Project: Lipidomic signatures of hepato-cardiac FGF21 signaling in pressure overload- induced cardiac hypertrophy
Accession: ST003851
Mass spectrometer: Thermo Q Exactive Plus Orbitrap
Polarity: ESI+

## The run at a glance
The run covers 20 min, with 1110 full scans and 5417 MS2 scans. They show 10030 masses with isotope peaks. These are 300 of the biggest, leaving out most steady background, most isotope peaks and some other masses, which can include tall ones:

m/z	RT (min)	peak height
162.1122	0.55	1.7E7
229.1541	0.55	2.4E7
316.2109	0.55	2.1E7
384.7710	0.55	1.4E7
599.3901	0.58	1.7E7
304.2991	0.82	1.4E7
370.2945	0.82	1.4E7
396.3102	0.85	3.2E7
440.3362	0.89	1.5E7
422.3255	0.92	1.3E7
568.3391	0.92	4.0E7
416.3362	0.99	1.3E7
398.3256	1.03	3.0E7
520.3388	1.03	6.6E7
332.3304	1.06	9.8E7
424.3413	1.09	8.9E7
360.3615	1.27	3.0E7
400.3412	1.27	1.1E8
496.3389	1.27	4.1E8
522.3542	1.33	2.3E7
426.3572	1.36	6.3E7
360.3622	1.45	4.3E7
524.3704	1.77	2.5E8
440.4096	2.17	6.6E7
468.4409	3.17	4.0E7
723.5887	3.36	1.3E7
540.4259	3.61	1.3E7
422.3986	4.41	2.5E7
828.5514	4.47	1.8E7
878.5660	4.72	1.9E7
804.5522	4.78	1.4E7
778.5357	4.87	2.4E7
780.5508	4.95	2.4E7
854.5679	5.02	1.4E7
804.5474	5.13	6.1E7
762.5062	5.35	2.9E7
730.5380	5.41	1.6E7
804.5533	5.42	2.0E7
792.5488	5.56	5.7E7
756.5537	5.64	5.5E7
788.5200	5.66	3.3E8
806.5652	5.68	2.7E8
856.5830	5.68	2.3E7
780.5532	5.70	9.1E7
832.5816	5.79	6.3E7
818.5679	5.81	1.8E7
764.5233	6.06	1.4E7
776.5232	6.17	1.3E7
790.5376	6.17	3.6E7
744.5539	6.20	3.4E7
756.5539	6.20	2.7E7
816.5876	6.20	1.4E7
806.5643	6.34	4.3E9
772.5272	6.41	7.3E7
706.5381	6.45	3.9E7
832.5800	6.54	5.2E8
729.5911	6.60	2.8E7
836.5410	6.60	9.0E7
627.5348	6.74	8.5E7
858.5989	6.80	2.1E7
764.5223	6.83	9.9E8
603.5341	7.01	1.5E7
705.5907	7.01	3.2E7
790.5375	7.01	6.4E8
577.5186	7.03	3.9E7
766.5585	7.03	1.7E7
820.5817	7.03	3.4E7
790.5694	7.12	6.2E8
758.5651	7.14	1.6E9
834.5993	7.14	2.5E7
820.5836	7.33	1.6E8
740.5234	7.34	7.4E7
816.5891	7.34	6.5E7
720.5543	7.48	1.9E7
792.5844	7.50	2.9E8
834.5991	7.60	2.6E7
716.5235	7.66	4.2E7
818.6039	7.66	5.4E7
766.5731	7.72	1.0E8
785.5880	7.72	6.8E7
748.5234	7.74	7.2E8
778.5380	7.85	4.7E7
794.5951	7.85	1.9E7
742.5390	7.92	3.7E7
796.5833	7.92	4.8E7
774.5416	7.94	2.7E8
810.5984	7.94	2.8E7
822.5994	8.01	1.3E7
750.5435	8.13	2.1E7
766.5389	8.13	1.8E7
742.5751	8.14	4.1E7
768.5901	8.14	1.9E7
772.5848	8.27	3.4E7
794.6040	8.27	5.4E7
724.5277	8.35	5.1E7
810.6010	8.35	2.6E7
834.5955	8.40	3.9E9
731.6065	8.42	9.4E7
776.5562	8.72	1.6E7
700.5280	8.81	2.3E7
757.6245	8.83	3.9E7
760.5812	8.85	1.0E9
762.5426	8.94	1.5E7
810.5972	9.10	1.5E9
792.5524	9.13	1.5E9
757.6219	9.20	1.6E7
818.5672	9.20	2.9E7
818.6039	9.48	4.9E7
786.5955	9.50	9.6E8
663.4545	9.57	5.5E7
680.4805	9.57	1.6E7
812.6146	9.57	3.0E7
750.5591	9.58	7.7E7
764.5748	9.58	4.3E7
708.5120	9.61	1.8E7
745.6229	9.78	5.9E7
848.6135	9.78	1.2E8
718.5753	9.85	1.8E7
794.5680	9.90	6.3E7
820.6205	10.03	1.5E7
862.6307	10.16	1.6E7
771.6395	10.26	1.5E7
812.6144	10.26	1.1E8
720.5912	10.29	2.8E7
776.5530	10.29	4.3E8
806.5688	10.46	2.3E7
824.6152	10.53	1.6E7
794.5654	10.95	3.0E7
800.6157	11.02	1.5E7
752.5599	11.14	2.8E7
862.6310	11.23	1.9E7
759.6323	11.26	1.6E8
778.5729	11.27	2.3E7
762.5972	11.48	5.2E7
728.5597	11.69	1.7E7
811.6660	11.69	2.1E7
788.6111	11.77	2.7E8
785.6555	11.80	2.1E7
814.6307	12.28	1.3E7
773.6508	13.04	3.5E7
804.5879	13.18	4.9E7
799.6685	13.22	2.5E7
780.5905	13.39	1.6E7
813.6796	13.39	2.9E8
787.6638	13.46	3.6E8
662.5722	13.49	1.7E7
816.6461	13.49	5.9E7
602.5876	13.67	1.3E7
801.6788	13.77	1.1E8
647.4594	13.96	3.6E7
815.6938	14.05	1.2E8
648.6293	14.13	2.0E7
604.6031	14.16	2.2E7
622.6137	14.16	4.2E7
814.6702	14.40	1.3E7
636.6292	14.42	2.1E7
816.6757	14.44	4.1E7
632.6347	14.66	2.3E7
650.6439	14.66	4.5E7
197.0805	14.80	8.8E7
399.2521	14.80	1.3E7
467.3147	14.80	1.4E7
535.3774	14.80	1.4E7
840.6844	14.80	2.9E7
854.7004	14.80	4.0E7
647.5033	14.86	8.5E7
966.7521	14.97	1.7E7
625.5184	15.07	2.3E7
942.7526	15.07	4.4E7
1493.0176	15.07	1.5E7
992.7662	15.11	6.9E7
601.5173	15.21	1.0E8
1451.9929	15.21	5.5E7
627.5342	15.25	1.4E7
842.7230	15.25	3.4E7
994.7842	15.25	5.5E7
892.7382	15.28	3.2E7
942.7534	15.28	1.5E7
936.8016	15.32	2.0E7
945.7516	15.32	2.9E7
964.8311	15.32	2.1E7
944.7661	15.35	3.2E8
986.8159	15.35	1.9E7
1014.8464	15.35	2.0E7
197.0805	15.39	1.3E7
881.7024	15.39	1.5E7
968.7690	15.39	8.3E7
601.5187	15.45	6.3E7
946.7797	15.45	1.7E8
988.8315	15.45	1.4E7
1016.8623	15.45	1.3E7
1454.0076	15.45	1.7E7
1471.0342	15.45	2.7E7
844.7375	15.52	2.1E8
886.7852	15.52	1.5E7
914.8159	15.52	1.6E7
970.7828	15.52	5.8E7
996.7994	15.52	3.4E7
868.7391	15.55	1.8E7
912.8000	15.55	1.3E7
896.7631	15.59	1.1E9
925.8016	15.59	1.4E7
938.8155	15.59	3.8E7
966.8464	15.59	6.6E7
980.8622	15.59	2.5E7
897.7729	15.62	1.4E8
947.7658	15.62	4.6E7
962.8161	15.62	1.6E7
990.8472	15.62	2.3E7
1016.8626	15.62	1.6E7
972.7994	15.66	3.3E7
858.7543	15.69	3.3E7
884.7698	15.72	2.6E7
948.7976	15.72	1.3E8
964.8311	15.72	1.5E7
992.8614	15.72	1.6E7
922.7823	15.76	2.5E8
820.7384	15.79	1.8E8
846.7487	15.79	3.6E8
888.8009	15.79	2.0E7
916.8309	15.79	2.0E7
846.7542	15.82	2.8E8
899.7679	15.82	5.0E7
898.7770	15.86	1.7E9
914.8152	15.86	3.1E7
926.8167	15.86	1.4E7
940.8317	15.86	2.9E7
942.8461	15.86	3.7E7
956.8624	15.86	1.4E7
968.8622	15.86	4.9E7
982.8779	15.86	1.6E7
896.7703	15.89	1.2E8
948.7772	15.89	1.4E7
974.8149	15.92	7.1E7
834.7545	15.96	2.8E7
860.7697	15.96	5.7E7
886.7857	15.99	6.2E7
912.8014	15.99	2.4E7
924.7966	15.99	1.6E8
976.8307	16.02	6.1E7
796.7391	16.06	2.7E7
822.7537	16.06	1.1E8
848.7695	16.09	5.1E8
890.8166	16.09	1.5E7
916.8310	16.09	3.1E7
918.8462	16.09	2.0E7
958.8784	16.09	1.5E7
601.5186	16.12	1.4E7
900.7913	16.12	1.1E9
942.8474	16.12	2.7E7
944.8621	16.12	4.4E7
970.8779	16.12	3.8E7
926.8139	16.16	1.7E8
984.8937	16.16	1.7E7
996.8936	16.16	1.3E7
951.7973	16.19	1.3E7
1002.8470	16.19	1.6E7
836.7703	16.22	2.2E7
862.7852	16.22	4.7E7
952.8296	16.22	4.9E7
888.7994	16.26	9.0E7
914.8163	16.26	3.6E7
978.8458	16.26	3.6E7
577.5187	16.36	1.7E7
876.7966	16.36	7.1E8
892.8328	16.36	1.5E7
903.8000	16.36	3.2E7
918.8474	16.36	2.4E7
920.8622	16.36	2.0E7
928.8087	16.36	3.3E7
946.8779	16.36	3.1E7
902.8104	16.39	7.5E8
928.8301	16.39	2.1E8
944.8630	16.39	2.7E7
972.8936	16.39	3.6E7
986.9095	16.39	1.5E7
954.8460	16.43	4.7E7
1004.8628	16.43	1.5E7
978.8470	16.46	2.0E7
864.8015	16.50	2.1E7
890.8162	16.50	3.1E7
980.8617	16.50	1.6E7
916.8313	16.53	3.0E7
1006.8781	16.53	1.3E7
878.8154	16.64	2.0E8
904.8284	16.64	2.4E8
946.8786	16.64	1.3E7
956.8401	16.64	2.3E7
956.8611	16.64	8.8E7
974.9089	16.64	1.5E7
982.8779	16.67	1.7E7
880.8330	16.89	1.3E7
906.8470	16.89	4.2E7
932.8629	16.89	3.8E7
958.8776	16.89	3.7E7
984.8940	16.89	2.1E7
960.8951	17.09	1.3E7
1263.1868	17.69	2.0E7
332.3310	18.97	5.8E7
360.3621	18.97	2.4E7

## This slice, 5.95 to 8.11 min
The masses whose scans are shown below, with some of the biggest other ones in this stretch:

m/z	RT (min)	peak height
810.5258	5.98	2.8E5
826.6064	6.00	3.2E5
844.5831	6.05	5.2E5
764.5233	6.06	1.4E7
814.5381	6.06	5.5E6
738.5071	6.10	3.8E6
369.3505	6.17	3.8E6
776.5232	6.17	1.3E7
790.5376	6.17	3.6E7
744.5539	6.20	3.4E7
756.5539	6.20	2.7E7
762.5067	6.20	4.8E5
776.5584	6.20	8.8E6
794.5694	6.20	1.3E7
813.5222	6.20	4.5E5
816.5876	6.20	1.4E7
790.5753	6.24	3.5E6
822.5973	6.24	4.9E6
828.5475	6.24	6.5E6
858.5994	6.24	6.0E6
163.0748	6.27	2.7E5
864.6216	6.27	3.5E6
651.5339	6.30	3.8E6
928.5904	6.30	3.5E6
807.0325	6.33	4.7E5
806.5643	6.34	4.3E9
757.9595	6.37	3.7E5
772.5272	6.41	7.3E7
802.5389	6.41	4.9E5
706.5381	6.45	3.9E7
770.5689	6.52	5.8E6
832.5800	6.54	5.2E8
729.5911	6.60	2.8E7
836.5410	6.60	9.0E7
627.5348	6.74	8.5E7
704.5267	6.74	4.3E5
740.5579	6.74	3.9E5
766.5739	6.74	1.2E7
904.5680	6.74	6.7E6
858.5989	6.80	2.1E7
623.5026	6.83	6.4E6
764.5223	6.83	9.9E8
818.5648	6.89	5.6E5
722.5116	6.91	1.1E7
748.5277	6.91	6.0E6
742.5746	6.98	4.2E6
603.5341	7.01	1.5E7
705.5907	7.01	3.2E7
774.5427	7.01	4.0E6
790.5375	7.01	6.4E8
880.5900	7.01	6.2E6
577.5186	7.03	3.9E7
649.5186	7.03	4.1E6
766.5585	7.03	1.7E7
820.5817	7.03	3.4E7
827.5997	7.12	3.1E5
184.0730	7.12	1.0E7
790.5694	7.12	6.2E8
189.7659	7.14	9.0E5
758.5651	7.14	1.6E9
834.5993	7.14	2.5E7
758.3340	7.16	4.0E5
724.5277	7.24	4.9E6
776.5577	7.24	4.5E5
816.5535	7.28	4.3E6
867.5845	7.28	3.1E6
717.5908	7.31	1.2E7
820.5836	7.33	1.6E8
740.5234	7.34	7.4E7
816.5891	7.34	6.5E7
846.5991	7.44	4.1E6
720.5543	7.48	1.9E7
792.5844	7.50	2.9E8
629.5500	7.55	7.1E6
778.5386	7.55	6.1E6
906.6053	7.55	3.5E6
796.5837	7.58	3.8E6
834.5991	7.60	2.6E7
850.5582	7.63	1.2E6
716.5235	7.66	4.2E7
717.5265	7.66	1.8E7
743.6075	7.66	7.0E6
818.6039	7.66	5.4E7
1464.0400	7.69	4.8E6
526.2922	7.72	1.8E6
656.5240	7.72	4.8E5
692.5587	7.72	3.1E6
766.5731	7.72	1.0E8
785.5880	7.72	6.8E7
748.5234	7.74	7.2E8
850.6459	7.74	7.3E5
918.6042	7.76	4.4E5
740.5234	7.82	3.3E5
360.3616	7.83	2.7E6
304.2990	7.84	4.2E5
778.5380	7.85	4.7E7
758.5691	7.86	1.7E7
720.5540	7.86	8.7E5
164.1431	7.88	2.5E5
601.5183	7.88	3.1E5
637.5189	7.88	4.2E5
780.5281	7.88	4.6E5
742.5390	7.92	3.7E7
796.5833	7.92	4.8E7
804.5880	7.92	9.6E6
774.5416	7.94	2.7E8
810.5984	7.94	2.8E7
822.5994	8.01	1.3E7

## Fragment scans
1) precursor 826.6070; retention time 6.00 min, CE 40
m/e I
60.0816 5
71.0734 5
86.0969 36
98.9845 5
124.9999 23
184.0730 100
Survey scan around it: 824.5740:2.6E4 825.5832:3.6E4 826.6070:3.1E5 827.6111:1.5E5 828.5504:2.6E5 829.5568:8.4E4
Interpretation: Small ions: 86.0969 C5H12N+, 60.0816 C3H10N+.

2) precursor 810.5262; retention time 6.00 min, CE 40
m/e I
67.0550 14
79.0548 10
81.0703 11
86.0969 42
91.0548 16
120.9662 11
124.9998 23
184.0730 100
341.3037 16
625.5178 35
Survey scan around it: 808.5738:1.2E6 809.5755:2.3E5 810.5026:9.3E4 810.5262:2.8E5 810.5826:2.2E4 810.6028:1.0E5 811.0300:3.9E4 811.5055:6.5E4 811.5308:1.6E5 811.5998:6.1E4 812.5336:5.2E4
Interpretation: [M+H]+ of PS 38:5, C44H76NO10P (rule-based lipid annotation).
Fragment ions: 67.0550 = C5H7+; 79.0548 = C6H7+; 81.0703 = C6H9+; 91.0548 = C7H7+

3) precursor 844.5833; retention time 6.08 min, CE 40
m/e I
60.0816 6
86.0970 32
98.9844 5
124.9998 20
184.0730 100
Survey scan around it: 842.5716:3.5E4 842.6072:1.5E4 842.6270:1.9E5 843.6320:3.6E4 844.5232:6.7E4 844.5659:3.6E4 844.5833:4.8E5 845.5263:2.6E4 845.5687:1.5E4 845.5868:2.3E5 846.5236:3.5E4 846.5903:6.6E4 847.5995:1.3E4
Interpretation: Composition C47H84NNaO8P+; not identified further. Likely class: Glycerophospholipids. Another ion of the same compound would help confirm this.
Fragment ions: 60.0816 = C3H10N+; 86.0970 = C5H12N+

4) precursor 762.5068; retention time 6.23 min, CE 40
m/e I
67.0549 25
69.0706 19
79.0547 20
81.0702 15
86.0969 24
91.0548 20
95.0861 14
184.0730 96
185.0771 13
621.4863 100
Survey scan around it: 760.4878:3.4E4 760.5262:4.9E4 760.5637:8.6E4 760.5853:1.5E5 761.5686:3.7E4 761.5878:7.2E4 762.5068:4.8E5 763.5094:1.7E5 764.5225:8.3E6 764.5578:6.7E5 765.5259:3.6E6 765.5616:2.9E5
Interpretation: Composition C41H74NNaO8P+; not identified further. Likely class: Glycerophospholipids. Another ion of the same compound would help confirm this.
Fragment ions: 67.0549 = C5H7+; 69.0706 = C5H9+; 79.0547 = C6H7+; 81.0702 = C6H9+; 86.0969 = C5H12N+; 91.0548 = C7H7+; 95.0861 = C7H11+; 621.4863 = C39H66NaO4+ (C2H8NO4P lost)

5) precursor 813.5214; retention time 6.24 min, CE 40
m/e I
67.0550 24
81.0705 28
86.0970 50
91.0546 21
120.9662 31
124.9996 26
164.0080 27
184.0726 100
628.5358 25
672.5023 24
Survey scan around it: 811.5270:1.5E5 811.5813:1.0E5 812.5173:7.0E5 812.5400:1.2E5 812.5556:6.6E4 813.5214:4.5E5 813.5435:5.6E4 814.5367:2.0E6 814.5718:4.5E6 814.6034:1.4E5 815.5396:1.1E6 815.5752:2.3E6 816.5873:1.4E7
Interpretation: Tentative composition C45H76NNaO8P+. Likely class: Glycerophospholipids. The selected precursor is its M+1 isotope peak.

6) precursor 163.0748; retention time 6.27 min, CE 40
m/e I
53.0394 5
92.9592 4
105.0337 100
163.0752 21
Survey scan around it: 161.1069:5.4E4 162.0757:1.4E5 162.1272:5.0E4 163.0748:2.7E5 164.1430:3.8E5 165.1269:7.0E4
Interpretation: C10H11O2+; most likely C10H10O2 as [M+H]+. No structure assigned.
Fragment ions: 53.0394 = C4H5+ (C6H6O2 lost); 105.0337 = C7H5O+ (C3H6O lost); 163.0752 = C10H11O2+ precursor
Possible structures for C10H10O2 [M+H]+ (probability): 0.36 Benzoylacetone, CC(=O)CC(=O)c1ccccc1; 0.14 Allyl benzoate, C=CCOC(=O)c1ccccc1; 0.11 3-methyl-2,4-benzodioxepine, CC1OC=c2ccccc2=CO1; 0.39 other

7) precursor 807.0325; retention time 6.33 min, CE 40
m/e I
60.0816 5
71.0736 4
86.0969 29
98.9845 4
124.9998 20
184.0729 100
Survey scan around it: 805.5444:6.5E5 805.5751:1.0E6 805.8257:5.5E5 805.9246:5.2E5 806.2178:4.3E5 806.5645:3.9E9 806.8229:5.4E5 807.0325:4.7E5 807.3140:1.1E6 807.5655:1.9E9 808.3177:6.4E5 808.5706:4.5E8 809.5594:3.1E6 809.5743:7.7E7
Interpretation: Small ions: 86.0969 C5H12N+, 60.0816 C3H10N+. The spectrum may be mixed.

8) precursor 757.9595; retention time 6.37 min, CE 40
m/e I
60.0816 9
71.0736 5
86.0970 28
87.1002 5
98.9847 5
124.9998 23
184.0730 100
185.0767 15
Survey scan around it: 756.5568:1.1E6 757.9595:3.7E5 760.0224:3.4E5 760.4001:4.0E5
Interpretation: Small ions: 86.0970 C5H12N+, 60.0816 C3H10N+.

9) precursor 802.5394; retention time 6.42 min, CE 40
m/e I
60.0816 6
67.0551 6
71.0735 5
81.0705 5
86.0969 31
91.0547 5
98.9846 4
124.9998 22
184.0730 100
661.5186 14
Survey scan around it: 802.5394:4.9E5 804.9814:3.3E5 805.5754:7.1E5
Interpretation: Composition C44H78NNaO8P+; not identified further. Another ion of the same compound would help confirm this.
Fragment ions: 60.0816 = C3H10N+; 67.0551 = C5H7+; 81.0705 = C6H9+; 86.0969 = C5H12N+; 91.0547 = C7H7+; 661.5186 = C42H70NaO4+ (C2H8NO4P lost)

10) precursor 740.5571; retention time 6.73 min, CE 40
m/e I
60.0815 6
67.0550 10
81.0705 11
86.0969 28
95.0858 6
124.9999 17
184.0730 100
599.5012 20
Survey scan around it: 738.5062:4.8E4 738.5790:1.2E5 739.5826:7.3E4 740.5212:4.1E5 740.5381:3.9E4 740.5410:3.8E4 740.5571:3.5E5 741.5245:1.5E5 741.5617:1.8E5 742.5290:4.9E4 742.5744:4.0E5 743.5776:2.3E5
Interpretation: Likely the lipid PC O-34:4 (C42H78NO7P, [M+H]+). The spectrum may be mixed.
Fragment ions: 60.0815 = C3H10N+; 67.0550 = C5H7+; 81.0705 = C6H9+; 86.0969 = C5H12N+; 95.0858 = C7H11+; 124.9999 = C2H6O4P+; 184.0730 = C5H15NO4P+

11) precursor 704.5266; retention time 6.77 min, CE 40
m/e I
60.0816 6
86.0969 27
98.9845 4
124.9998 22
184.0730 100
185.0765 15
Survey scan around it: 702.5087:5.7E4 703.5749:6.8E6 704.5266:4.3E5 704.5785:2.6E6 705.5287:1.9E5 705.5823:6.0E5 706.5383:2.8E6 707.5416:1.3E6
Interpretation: C38H75NO8P+; most likely C38H74NO8P as [M+H]+. No structure assigned. Likely class: Glycerophospholipids.
Fragment ions: 60.0816 = C3H10N+; 86.0969 = C5H12N+; 98.9845 = H4O4P+; 124.9998 = C2H6O4P+; 184.0730 = C5H15NO4P+

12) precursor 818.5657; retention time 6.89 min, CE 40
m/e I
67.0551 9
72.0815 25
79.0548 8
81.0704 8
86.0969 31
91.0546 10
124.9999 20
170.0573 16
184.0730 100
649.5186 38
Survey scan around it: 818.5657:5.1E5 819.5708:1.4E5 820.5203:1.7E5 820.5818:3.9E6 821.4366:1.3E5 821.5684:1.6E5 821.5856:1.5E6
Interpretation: Composition C45H82NNaO8P+; not identified further. Likely class: Glycerophospholipids. Another ion of the same compound would help confirm this.
Fragment ions: 67.0551 = C5H7+; 72.0815 = C4H10N+; 79.0548 = C6H7+; 81.0704 = C6H9+; 86.0969 = C5H12N+; 91.0546 = C7H7+

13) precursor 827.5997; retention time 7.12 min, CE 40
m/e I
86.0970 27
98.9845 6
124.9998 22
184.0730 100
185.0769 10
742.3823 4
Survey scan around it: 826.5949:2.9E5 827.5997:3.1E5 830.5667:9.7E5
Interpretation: Likely the lipid PC 38:4;O (C46H84NO9P, [M+H]+). The selected precursor is its M+1 isotope peak.

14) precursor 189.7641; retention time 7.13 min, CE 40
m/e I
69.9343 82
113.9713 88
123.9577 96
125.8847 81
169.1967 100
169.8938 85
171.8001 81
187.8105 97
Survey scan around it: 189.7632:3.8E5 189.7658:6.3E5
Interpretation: Likely inorganic or metal-containing ion.

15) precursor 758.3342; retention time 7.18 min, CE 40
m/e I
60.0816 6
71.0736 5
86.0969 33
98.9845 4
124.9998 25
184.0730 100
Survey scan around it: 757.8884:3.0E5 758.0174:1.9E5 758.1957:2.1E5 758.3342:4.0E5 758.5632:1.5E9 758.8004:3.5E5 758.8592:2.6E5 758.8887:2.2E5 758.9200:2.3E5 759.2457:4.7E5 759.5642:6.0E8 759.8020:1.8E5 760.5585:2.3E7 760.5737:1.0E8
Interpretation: Small ions: 86.0969 C5H12N+, 60.0816 C3H10N+. Candidate ion formulas, none certain: C32H57NO17P+, score 0.23. The spectrum may be mixed.

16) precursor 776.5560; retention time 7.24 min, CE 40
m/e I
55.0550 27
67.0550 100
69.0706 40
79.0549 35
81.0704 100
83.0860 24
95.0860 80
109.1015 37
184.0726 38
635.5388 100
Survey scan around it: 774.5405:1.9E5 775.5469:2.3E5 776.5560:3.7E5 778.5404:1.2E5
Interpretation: Tentative composition C45H79NO7P+. This spectrum alone may not be enough to confirm it.
Fragment ions: 55.0550 = C4H7+; 67.0550 = C5H7+; 69.0706 = C5H9+; 79.0549 = C6H7+; 81.0704 = C6H9+; 83.0860 = C6H11+; 95.0860 = C7H11+; 109.1015 = C8H13+

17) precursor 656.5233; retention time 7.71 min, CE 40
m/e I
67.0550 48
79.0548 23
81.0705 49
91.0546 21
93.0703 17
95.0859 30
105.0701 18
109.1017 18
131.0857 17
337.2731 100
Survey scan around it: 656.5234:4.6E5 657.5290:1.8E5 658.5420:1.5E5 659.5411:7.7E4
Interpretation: C41H70NO5+; most likely C41H66O5 as [M+NH4]+. No structure assigned. Likely class: Glycerolipids.
Fragment ions: 67.0550 = C5H7+; 79.0548 = C6H7+; 81.0705 = C6H9+; 91.0546 = C7H7+; 93.0703 = C7H9+; 95.0859 = C7H11+; 105.0701 = C8H9+; 109.1017 = C8H13+; 131.0857 = C10H11+; 337.2731 = C21H37O3+

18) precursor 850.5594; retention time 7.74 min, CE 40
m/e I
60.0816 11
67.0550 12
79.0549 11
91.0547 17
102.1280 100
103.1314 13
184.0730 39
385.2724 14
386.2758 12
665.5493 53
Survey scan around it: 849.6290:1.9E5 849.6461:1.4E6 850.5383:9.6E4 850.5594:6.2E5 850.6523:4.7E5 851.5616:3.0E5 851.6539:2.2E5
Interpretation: [M+H]+ of PS 41:6, C47H80NO10P (rule-based lipid annotation). Sum composition; the individual chains are not resolved.
Fragment ions: 67.0550 = C5H7+; 79.0549 = C6H7+; 91.0547 = C7H7+; 102.1280 = C6H16N+; 385.2724 = C18H42O6P+

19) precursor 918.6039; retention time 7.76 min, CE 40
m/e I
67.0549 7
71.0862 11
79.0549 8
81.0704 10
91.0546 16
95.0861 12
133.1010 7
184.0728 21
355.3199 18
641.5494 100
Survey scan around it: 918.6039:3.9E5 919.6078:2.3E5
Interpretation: Composition C48H89NO13P+; not identified further. Likely class: Glycerophospholipids.
Fragment ions: 67.0549 = C5H7+; 71.0862 = C5H11+; 79.0549 = C6H7+; 81.0704 = C6H9+; 91.0546 = C7H7+; 95.0861 = C7H11+; 133.1010 = C10H13+; 184.0728 = C5H15NO4P+; 355.3199 = C22H43O3+; 641.5494 = C42H73O4+

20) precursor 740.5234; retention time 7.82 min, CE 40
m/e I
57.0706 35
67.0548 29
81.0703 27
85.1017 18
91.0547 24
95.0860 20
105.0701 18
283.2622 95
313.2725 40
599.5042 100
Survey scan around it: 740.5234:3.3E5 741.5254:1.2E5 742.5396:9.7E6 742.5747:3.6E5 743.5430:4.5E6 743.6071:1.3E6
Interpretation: Lipid: PE 36:4 (C41H74NO8P, [M+H]+). Sum composition; the individual chains are not resolved.
Fragment ions: 57.0706 = C4H9+; 67.0548 = C5H7+; 81.0703 = C6H9+; 85.1017 = C6H13+; 91.0547 = C7H7+; 95.0860 = C7H11+; 105.0701 = C8H9+; 599.5042 = C39H67O4+ (C2H8NO4P lost)

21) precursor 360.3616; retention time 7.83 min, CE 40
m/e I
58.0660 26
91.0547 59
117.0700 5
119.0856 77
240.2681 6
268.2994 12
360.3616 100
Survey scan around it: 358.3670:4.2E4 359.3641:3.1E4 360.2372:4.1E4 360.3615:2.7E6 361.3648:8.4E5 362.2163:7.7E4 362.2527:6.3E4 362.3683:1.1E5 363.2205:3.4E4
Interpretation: C25H46N+; most likely C25H46N as [M]+. No structure assigned. Likely class: Benzene and substituted derivatives.
Fragment ions: 58.0660 = C3H8N+; 91.0547 = C7H7+; 117.0700 = C9H9+; 119.0856 = C9H11+; 240.2681 = C16H34N+ (C9H12 lost); 268.2994 = C18H38N+ (C7H8 lost); 360.3616 = C25H46N+ precursor
Possible structures for C25H46N [M]+ (probability): 0.49 (4-ethylphenyl)methyl-dimethyl-tetradecylazanium, CCCCCCCCCCCCCC[N+](C)(C)Cc1ccc(CC)cc1; 0.13 Cetalkonium, CCCCCCCCCCCCCCCC[N+](C)(C)Cc1ccccc1; 0.38 other

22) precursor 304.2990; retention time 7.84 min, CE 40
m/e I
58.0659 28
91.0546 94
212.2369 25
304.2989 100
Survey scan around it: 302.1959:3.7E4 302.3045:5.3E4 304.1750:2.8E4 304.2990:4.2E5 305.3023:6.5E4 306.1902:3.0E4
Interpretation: Composition C21H38N+; not identified further. Likely class: Benzene and substituted derivatives.
Fragment ions: 58.0659 = C3H8N+; 91.0546 = C7H7+; 212.2369 = C14H30N+ (C7H8 lost); 304.2989 = C21H38N+ precursor

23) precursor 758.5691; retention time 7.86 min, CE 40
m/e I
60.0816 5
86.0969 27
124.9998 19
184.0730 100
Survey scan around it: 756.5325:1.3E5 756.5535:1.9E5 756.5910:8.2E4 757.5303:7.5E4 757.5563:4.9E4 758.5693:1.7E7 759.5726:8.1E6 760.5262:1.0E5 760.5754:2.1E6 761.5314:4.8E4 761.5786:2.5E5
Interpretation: phosphatidylcholine; PC 34:2; C42H80NO8P; [M+H]+.
Fragment ions: 60.0816 = C3H10N+; 86.0969 = C5H12N+; 124.9998 = C2H6O4P+; 184.0730 = C5H15NO4P+

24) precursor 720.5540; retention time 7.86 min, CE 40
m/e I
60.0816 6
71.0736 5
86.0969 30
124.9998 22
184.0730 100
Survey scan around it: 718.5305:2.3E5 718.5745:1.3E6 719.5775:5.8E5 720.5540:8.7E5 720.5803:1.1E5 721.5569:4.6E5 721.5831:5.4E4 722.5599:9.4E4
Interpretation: PC 31:0, C39H78NO8P, [M+H]+; phosphatidylcholine by its class-specific fragments.
Fragment ions: 60.0816 = C3H10N+; 86.0969 = C5H12N+; 124.9998 = C2H6O4P+; 184.0730 = C5H15NO4P+

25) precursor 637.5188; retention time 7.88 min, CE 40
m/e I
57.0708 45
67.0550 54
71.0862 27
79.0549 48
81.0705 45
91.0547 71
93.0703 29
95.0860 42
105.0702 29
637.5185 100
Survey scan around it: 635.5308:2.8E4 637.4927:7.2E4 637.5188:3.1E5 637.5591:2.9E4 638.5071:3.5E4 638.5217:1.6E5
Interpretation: Tentative composition C42H69O4+.
Fragment ions: 57.0708 = C4H9+; 67.0550 = C5H7+; 71.0862 = C5H11+; 79.0549 = C6H7+; 81.0705 = C6H9+; 91.0547 = C7H7+; 93.0703 = C7H9+; 95.0860 = C7H11+; 105.0702 = C8H9+; 637.5185 = C42H69O4+ precursor

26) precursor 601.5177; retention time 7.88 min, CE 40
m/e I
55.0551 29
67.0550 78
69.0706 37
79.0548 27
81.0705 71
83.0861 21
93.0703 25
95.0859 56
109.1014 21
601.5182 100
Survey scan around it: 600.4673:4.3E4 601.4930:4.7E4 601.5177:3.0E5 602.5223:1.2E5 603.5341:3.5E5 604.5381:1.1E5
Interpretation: C39H69O4+; most likely C39H70O5 as [M+H-H2O]+. No structure assigned. Likely class: Glycerolipids.
Fragment ions: 55.0551 = C4H7+; 67.0550 = C5H7+; 69.0706 = C5H9+; 79.0548 = C6H7+; 81.0705 = C6H9+; 83.0861 = C6H11+; 93.0703 = C7H9+; 95.0859 = C7H11+; 109.1014 = C8H13+; 601.5182 = C39H69O4+ precursor

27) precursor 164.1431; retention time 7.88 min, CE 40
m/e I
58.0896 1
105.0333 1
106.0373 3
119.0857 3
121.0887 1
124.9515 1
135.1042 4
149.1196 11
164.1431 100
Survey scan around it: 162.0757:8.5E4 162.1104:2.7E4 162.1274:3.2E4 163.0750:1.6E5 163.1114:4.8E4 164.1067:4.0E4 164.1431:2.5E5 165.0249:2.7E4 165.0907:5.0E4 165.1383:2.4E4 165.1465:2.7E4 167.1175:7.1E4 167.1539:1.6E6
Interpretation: C11H18N+; most likely C11H17N as [M+H]+. No structure assigned.
Fragment ions: 119.0857 = C9H11+ (C2H7N lost); 121.0887 = C8H11N+•; 135.1042 = C9H13N+•; 149.1196 = C10H15N+•; 164.1431 = C11H18N+ precursor

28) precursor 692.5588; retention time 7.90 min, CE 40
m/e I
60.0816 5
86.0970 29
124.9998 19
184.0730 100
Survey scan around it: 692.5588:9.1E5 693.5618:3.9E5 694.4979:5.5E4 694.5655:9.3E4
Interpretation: Level 3: PC O-30:0 | C38H78NO7P | [M+H]+. Sum composition; the individual chains are not resolved.
Fragment ions: 60.0816 = C3H10N+; 86.0970 = C5H12N+; 124.9998 = C2H6O4P+; 184.0730 = C5H15NO4P+

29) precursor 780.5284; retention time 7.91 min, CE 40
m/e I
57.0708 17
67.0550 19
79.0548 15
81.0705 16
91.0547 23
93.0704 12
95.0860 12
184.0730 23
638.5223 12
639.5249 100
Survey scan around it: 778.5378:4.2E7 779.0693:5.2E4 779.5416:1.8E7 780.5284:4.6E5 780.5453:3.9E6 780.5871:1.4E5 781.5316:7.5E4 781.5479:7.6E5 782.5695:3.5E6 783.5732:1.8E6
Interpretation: Tentatively the lipid PC O-34:3 (C42H80NO7P, [M+K]+). Another ion of the same compound would help confirm this. The spectrum may be mixed.
Fragment ions: 57.0708 = C4H9+; 67.0550 = C5H7+; 79.0548 = C6H7+; 81.0705 = C6H9+; 91.0547 = C7H7+; 93.0704 = C7H9+; 95.0860 = C7H11+

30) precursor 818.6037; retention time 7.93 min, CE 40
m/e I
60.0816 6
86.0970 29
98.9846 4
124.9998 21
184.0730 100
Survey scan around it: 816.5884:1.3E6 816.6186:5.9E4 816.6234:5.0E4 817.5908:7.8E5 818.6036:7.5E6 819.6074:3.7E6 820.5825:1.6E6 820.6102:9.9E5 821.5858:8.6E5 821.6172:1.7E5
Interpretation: Lipid: PC O-40:7 (C48H84NO7P, [M+H]+).
Fragment ions: 60.0816 = C3H10N+; 86.0970 = C5H12N+; 98.9846 = H4O4P+; 124.9998 = C2H6O4P+; 184.0730 = C5H15NO4P+

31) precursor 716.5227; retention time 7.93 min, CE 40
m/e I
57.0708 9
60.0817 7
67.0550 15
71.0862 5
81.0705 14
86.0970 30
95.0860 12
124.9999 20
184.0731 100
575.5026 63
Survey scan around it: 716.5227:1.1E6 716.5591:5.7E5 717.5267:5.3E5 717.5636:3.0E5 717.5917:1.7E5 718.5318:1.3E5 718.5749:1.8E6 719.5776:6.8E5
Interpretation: Composition C39H75NO8P+; not identified further. Likely class: Glycerophospholipids.
Fragment ions: 57.0708 = C4H9+; 60.0817 = C3H10N+; 67.0550 = C5H7+; 71.0862 = C5H11+; 81.0705 = C6H9+; 86.0970 = C5H12N+; 95.0860 = C7H11+; 124.9999 = C2H6O4P+; 184.0731 = C5H15NO4P+; 575.5026 = C37H67O4+ (C2H8NO4P lost)

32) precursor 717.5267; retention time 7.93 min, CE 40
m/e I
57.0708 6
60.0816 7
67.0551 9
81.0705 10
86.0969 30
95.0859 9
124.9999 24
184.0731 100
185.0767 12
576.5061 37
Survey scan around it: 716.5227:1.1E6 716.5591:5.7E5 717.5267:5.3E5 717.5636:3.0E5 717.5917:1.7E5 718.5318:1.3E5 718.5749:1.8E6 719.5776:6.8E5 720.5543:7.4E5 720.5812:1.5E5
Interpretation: Composition C39H75NO8P+; not identified further. The selected precursor is its M+1 isotope peak.

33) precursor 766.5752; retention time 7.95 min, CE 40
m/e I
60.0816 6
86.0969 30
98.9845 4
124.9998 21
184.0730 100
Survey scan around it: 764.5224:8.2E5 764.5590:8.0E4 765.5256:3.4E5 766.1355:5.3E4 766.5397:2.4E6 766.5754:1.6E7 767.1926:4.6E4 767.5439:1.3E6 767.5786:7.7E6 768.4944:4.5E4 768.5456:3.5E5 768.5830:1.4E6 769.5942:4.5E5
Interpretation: ether phosphatidylcholine; PC O-36:5; C44H80NO7P; [M+H]+.
Fragment ions: 60.0816 = C3H10N+; 86.0969 = C5H12N+; 98.9845 = H4O4P+; 124.9998 = C2H6O4P+; 184.0730 = C5H15NO4P+

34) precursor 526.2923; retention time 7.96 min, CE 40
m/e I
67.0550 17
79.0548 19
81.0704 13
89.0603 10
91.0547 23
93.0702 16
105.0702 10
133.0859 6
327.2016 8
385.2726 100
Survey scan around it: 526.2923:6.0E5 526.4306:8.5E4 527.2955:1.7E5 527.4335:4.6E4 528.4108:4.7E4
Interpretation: LPE 22:6, C27H44NO7P, [M+H]+; lysophosphatidylethanolamine by its class-specific fragments. The chain is known only by its carbons and double bonds.
Fragment ions: 67.0550 = C5H7+; 79.0548 = C6H7+; 81.0704 = C6H9+; 91.0547 = C7H7+; 93.0702 = C7H9+; 105.0702 = C8H9+

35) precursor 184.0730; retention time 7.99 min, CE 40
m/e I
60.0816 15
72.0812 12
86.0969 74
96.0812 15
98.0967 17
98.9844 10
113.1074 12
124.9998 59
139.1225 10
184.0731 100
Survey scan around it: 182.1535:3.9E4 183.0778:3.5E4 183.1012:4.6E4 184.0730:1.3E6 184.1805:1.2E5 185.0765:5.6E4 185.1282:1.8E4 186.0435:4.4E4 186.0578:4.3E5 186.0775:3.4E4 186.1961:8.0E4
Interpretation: Composition C5H15NO4P+; not identified further. May be an in-source fragment.
Fragment ions: 60.0816 = C3H10N+ (C2H5O4P lost); 72.0812 = C4H10N+ (CH5O4P lost); 86.0969 = C5H12N+ (H3PO4 lost); 98.9844 = H4O4P+ (C5H11N lost); 124.9998 = C2H6O4P+ (C3H9N lost); 184.0731 = C5H15NO4P+ precursor

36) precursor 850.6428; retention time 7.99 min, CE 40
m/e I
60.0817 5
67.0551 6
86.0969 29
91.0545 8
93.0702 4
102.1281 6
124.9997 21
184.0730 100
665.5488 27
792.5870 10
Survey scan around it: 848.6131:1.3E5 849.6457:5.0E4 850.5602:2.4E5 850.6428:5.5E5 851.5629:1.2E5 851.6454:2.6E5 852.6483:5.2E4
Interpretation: Small ions: 102.1281 C6H16N+, 91.0545 C7H7+, 86.0969 C5H12N+, 67.0551 C5H7+, 60.0817 C3H10N+.

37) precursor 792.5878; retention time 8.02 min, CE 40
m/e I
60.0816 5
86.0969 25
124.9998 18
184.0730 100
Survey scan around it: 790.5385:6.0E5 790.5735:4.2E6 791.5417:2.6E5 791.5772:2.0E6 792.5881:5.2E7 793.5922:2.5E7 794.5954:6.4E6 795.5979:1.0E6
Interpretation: [M+H]+ of PC O-38:6, C46H82NO7P (rule-based lipid annotation).
Fragment ions: 60.0816 = C3H10N+; 86.0969 = C5H12N+; 124.9998 = C2H6O4P+; 184.0730 = C5H15NO4P+

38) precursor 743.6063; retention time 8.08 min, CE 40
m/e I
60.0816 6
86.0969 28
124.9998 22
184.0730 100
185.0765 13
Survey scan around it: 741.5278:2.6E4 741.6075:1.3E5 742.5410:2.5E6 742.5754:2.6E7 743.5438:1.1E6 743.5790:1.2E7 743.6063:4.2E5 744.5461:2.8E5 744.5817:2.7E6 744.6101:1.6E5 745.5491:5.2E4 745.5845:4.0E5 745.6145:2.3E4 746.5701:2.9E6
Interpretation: [M+H]+ of SM 37:2;O2, C42H83N2O6P.
Fragment ions: 60.0816 = C3H10N+; 86.0969 = C5H12N+; 124.9998 = C2H6O4P+; 184.0730 = C5H15NO4P+

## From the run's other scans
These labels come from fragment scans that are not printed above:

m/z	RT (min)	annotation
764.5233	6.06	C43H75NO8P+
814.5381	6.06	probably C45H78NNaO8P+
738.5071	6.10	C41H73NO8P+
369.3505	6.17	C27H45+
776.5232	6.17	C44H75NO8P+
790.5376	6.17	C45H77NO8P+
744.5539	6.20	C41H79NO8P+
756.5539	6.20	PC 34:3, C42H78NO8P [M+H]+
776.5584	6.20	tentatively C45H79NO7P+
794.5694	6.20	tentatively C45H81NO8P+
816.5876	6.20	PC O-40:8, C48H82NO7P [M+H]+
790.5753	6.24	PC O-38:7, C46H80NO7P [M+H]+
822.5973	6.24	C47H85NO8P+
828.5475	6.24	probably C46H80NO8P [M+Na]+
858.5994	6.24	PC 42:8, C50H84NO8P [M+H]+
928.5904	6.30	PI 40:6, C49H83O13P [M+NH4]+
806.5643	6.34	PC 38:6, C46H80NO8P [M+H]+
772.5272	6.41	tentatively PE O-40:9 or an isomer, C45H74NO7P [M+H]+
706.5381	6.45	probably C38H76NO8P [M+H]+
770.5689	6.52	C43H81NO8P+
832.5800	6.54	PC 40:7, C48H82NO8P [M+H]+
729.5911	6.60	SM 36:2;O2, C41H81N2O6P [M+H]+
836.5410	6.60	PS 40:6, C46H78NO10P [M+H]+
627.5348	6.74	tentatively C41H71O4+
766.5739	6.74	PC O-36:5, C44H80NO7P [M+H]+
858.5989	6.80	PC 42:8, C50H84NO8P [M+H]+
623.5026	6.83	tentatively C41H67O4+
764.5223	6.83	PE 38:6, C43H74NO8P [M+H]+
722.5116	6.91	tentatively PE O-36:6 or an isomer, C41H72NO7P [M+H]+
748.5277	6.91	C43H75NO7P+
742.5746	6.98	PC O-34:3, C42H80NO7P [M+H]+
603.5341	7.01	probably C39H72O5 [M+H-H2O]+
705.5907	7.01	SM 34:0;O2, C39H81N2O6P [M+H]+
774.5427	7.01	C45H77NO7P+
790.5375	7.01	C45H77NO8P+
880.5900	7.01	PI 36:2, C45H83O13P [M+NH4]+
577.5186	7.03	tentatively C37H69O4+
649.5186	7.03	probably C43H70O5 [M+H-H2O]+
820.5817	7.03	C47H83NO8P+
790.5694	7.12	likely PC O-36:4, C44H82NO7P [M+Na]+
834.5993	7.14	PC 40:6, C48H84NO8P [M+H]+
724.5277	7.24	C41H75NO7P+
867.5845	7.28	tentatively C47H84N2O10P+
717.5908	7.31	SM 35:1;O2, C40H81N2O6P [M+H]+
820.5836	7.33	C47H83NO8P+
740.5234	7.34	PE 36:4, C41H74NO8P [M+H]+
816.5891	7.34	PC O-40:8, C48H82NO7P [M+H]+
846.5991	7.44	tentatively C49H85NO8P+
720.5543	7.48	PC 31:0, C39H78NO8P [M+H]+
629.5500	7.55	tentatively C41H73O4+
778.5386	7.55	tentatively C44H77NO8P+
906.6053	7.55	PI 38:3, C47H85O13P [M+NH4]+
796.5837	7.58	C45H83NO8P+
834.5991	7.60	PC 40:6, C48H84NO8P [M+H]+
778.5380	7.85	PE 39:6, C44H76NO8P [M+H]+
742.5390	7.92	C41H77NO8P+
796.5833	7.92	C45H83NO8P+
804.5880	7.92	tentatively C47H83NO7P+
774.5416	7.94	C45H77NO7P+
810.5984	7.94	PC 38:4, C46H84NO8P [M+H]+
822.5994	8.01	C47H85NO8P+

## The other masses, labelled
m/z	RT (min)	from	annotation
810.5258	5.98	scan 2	PS 38:5, C44H76NO10P [M+H]+
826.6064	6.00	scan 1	unknown
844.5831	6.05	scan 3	probably C47H84NNaO8P+
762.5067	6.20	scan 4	probably C41H74NNaO8P+
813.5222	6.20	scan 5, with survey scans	probably an isotope peak of 812.5186
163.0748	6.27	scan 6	probably C10H10O2 [M+H]+
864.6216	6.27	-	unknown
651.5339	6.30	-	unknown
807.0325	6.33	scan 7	unknown
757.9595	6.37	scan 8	unknown
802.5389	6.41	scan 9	probably C44H78NNaO8P+
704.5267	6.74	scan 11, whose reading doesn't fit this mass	unknown
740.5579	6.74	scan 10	likely PC O-34:4, C42H78NO7P [M+H]+ (the spectrum may be mixed)
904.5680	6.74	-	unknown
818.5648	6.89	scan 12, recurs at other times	probably C45H82NNaO8P+ (perhaps background, or a peak's tail)
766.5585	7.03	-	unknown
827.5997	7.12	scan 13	perhaps an isotope peak of C46H85NO9P+
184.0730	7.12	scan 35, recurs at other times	C5H15NO4P+ (perhaps background, or a peak's tail)
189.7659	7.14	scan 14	probably an inorganic or metal-containing ion
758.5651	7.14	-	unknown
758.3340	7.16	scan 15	unknown
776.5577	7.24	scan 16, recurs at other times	tentatively C45H79NO7P+ (perhaps background, or a peak's tail)
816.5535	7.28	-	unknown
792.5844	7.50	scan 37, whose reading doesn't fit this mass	unknown
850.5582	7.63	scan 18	PS 41:6, C47H80NO10P [M+H]+
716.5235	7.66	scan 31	C39H75NO8P+
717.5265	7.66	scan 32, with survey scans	probably an isotope peak of 716.5235
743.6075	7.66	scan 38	SM 37:2;O2, C42H83N2O6P [M+H]+
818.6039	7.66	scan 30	PC O-40:7, C48H84NO7P [M+H]+
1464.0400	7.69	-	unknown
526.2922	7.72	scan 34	LPE 22:6, C27H44NO7P [M+H]+
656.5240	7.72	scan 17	probably C41H66O5 [M+NH4]+
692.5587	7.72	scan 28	PC O-30:0, C38H78NO7P [M+H]+
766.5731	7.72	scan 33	PC O-36:5, C44H80NO7P [M+H]+
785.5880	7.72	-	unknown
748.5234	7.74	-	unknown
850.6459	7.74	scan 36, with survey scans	probably an isotope peak of 849.6463
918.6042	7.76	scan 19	C48H89NO13P+
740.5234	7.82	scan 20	PE 36:4, C41H74NO8P [M+H]+
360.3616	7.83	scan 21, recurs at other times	probably C25H46N [M]+ (perhaps background, or a peak's tail)
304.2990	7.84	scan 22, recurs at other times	C21H38N+ (perhaps background, or a peak's tail)
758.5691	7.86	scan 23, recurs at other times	PC 34:2, C42H80NO8P [M+H]+ (perhaps background, or a peak's tail)
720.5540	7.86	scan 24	PC 31:0, C39H78NO8P [M+H]+
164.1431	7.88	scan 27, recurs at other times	probably C11H17N [M+H]+ (perhaps background, or a peak's tail)
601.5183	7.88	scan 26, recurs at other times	probably C39H70O5 [M+H-H2O]+ (perhaps background, or a peak's tail)
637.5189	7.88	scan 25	tentatively C42H69O4+
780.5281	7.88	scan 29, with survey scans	probably an isotope peak of 778.5238, and not the ion that its scan alone suggests